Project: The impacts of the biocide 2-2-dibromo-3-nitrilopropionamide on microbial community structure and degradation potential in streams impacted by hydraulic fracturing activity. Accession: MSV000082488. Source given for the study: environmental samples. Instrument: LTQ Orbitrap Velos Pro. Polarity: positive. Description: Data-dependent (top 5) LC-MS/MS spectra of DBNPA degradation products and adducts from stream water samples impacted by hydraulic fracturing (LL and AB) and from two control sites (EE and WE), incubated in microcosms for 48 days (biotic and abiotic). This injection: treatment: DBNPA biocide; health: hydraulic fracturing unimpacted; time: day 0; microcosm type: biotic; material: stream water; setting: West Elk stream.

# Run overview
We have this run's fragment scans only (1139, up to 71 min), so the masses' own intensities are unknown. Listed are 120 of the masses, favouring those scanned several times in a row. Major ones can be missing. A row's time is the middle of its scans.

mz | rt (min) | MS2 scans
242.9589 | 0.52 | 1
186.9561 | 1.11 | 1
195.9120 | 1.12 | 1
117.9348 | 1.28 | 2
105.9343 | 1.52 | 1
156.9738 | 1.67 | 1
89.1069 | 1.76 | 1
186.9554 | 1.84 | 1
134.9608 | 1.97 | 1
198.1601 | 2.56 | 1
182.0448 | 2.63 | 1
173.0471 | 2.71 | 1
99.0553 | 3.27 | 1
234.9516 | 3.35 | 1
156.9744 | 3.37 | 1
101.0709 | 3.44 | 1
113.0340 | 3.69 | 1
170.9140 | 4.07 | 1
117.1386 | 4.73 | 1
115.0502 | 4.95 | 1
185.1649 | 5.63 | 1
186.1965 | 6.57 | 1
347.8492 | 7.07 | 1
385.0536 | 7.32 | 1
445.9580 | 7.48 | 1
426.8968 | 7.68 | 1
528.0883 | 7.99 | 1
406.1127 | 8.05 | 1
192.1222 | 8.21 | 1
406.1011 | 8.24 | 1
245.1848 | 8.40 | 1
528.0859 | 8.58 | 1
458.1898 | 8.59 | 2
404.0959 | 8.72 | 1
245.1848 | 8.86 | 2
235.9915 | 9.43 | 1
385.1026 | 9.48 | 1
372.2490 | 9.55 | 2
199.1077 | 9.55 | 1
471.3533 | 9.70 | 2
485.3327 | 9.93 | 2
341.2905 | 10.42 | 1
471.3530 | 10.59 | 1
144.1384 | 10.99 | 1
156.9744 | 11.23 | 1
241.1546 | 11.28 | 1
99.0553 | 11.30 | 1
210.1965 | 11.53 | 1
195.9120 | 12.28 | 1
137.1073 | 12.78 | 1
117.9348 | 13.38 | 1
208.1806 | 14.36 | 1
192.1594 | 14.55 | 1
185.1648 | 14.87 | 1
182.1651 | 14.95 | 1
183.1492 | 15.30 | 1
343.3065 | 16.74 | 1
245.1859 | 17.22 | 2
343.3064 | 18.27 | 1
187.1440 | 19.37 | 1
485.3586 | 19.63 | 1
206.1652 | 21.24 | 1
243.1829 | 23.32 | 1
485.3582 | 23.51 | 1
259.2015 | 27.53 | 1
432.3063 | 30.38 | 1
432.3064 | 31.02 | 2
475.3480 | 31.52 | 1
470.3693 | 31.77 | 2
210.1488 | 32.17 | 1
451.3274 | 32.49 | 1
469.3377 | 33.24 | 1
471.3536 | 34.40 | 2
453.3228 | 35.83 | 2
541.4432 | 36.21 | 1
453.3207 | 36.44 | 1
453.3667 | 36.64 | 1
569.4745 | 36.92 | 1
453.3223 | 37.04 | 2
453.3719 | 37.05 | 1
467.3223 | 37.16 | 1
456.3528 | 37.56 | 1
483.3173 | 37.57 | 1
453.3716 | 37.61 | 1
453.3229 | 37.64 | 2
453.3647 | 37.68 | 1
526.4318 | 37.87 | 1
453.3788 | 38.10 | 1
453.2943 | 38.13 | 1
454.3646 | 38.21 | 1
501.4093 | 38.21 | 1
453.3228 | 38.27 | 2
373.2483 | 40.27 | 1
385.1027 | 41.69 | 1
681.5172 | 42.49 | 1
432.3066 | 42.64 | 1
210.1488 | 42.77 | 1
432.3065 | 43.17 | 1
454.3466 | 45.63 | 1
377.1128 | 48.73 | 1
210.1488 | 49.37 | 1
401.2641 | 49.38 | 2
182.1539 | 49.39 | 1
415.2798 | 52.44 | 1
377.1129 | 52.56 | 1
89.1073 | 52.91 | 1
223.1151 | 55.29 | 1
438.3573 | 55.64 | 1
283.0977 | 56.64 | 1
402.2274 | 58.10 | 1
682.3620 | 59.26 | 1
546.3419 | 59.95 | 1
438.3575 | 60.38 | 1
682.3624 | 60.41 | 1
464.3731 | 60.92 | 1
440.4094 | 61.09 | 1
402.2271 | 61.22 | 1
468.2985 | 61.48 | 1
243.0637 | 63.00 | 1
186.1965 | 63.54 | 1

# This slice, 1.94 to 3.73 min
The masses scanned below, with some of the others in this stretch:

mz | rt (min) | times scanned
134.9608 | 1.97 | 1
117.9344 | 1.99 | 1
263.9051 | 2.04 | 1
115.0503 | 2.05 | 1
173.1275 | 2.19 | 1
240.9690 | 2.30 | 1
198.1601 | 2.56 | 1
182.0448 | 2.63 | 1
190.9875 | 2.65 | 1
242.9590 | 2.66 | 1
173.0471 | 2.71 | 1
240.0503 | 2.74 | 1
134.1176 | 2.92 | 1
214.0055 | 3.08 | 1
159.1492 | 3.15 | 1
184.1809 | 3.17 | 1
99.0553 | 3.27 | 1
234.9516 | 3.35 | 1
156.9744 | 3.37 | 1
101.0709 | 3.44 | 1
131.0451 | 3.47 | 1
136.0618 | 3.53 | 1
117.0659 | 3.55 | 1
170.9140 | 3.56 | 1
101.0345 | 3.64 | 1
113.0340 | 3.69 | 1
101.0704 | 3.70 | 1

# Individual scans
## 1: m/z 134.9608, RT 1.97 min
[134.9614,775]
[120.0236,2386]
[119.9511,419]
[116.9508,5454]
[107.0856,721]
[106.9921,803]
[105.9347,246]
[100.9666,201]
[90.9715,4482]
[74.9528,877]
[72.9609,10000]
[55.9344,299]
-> Reads as inorganic or metal-containing ion. (p = 0.80)

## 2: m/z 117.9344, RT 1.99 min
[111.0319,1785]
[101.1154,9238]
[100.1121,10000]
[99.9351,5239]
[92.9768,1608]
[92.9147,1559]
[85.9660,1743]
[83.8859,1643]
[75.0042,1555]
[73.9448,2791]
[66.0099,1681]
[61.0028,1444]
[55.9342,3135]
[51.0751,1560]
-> Mass differences fit CO2 to 73.9448. No formula scored well. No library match.

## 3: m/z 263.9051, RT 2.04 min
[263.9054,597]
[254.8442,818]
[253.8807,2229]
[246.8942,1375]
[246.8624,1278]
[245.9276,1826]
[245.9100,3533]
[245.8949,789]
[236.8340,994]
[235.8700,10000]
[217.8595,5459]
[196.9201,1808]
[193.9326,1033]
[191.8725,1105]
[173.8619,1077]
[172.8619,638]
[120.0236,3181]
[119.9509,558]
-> Reads as inorganic or metal-containing ion. (p = 0.80)

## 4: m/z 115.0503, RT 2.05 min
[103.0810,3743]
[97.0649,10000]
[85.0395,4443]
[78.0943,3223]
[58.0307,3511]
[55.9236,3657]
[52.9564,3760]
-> Mass differences fit CH2O to 85.0395. Tentative composition C4H7N2O2+. Some main peaks are unassigned, so the spectrum may be mixed.

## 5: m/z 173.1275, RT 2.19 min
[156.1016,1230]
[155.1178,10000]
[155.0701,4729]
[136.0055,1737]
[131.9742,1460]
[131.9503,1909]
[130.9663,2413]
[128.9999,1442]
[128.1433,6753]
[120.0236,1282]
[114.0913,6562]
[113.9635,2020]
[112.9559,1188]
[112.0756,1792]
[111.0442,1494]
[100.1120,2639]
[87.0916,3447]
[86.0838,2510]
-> Mass differences fit NH3 to 156.1016, H2O to 155.1178. Ion C8H17N2O2+, likely [M+H]+ of C8H16N2O2; structure open. (p = 0.76)

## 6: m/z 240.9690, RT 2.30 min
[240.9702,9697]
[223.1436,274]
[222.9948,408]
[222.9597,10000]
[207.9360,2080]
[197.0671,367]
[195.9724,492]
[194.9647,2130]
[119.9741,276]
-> Reads as inorganic or metal-containing ion. (p = 0.80)

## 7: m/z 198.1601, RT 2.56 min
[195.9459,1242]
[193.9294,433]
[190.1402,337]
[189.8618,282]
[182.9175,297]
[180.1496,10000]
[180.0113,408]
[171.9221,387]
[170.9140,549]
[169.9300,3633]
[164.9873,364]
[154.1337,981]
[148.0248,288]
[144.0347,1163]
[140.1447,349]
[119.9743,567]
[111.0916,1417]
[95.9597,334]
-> Mass differences fit H2O to 180.1496. Tentative composition C10H20N3O+. This spectrum alone may not be enough to confirm it. (p = 0.81)

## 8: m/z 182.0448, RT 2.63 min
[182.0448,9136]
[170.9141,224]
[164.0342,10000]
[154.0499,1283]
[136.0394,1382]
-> Ion C8H8NO4+, likely [M+H]+ of C8H7NO4; structure open. (p = 0.98)

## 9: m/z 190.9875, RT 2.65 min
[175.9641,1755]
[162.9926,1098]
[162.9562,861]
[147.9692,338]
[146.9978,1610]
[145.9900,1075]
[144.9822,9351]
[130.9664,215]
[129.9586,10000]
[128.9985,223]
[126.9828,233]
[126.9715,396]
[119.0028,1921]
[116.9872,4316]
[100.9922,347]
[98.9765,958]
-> Probably not a sample metabolite as such: iron adduct ion, FeC4H9NO4+. (p = 0.97)

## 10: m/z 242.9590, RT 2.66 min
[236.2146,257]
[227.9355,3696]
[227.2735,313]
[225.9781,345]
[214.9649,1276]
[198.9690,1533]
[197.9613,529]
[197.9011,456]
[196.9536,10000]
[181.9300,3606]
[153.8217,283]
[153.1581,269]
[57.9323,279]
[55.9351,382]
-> Mass differences fit CO to 214.9649, CO2 to 198.9690, CH2O2 to 196.9536. Tentative composition C9H7O2S3+. (p = 0.55)

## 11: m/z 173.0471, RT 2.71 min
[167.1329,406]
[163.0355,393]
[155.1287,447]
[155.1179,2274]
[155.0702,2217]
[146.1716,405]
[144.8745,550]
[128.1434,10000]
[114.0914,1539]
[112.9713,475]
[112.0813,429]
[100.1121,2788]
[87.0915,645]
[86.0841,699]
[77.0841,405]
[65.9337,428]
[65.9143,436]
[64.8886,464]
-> No formula scored well. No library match.

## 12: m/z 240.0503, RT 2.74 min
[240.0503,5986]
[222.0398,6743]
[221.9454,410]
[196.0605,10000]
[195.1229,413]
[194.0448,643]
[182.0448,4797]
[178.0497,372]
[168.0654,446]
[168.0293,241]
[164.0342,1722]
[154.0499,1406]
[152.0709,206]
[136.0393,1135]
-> Ion C10H10NO6+, likely [M+H]+ of C10H9NO6; structure open. (p = 0.93).
Candidates for C10H9NO6 [M+H]+, with the chance of each: 6% 5-methoxycarbonyl-2-methylpyridine-3,4-dicarboxylic acid, COC(=O)c1cnc(C)c(C(=O)O)c1C(=O)O; 4% COC(=O)c1cccc(C(=O)OCC(=O)O)n1 (in silico); 90% none of these

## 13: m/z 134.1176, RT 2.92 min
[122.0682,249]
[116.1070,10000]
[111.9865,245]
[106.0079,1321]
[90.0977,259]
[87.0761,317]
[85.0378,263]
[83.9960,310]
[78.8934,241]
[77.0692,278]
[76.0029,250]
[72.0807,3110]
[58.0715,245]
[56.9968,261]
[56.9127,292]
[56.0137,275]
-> Mass differences fit H2O to 116.1070. Ion C6H16NO2+, likely [M+H]+ of C6H15NO2; structure open. (p = 0.90) Class: Organonitrogen compounds. This scan alone may not settle the call.

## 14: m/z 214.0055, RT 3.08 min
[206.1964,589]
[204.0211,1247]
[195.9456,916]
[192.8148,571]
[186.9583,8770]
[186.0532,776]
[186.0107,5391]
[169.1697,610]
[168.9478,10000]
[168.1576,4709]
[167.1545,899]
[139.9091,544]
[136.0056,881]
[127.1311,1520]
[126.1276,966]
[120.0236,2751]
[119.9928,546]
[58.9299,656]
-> Mass differences fit CO to 186.0107, C2H7N to 168.9478. No formula scored well. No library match.

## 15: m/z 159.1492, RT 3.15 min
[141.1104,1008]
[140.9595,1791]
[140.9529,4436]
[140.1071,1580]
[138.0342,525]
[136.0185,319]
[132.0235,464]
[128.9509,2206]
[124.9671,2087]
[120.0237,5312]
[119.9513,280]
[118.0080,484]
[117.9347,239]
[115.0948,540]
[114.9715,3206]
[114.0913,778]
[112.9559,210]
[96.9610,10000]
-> Ion C8H19N2O+, likely [M+H]+ of C8H18N2O; structure open. Some main peaks are unassigned, so the spectrum may be mixed.

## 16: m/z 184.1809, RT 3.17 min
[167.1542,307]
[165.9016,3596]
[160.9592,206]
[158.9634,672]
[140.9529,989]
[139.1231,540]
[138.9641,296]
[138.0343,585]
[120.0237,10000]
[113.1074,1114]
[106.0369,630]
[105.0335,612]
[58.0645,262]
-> Tentative composition C10H22N3+. This scan alone may not settle the call. Some main peaks are unassigned, so the spectrum may be mixed.

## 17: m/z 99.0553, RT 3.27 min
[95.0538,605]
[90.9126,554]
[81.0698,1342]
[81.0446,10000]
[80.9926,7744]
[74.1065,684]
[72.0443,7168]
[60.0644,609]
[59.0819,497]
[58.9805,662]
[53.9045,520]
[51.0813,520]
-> Mass differences fit H2O to 81.0446, HCN to 72.0443. Tentative composition C4H7N2O+. This spectrum alone may not be enough to confirm it. (p = 0.81).
Candidates for C4H6N2O [M+H]+, with the chance of each: 11% 1H-imidazol-5-ylmethanol, OCc1cnc[nH]1; 89% none of these

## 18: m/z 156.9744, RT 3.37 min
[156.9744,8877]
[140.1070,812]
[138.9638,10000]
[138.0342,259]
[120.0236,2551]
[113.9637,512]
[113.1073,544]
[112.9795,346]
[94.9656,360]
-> Mass differences fit H2O to 138.9638. No formula scored well. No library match.

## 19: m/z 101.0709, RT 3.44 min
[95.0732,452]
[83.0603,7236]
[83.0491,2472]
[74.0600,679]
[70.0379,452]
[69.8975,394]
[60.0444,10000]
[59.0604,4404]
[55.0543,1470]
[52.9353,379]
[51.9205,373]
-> Mass differences fit H2O to 83.0603, C2H2O to 59.0604. Tentative composition C4H9N2O+. (p = 0.87)

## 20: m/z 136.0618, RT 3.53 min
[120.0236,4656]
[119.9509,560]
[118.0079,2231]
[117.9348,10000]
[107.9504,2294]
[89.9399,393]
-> Tentative composition C5H6N5+. Some main peaks are unassigned, so the spectrum may be mixed.

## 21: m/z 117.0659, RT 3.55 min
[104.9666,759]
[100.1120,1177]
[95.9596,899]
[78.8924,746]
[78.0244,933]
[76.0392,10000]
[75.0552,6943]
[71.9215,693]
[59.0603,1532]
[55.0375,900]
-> Mass differences fit C2H2O to 75.0552. Tentative composition C4H9N2O2+. (p = 0.87) Class: Carboxylic acids and derivatives.

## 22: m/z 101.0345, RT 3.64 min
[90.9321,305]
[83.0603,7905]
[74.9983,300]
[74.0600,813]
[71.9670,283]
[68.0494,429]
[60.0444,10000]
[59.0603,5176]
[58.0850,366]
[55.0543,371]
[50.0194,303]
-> Ion C3H5N2O2+, likely [M+H]+ of C3H4N2O2; structure open. Some main peaks are unassigned, so the spectrum may be mixed.

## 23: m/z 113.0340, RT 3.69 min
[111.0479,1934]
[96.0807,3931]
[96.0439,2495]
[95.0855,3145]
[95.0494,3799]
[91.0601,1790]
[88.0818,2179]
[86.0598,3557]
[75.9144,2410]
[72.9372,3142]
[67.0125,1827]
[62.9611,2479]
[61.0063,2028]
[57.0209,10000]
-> Tentative composition C4H5N2O2+. Some main peaks are unassigned, so the spectrum may be mixed.

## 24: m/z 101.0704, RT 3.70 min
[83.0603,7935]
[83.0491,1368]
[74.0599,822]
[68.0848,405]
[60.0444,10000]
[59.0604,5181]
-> Tentative composition C4H9N2O+. (p = 0.87)

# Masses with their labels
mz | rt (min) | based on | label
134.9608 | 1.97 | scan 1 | probably an inorganic or metal-containing ion
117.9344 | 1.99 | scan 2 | unknown
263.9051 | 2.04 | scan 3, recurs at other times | probably an inorganic or metal-containing ion (perhaps background, or a peak's tail)
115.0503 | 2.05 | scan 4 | tentatively C4H7N2O2+ (the spectrum may be mixed)
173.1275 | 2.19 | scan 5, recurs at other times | probably C8H16N2O2 [M+H]+ (perhaps background, or a peak's tail)
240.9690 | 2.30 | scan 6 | probably an inorganic or metal-containing ion
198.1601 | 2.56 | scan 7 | tentatively C10H20N3O+
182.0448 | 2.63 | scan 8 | probably C8H7NO4 [M+H]+
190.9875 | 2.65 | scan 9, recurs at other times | probably an iron adduct ion (perhaps background, or a peak's tail)
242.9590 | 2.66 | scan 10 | tentatively C9H7O2S3+
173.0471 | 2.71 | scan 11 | unknown
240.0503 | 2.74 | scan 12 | probably C10H9NO6 [M+H]+
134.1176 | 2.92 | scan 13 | probably C6H15NO2 [M+H]+
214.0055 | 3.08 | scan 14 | unknown
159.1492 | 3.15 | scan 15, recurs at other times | probably C8H18N2O [M+H]+ (the spectrum may be mixed) (perhaps background, or a peak's tail)
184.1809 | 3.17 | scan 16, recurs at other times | tentatively C10H22N3+ (the spectrum may be mixed) (perhaps background, or a peak's tail)
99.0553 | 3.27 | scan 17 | tentatively C4H7N2O+
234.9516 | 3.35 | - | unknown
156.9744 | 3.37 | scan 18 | unknown
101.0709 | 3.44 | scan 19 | tentatively C4H9N2O+
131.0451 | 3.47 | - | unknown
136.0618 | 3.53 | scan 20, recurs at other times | tentatively C5H6N5+ (the spectrum may be mixed) (perhaps background, or a peak's tail)
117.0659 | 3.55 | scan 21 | tentatively C4H9N2O2+
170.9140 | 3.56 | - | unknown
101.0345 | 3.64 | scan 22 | probably C3H4N2O2 [M+H]+ (the spectrum may be mixed)
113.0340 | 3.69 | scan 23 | tentatively C4H5N2O2+ (the spectrum may be mixed)
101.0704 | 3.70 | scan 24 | tentatively C4H9N2O+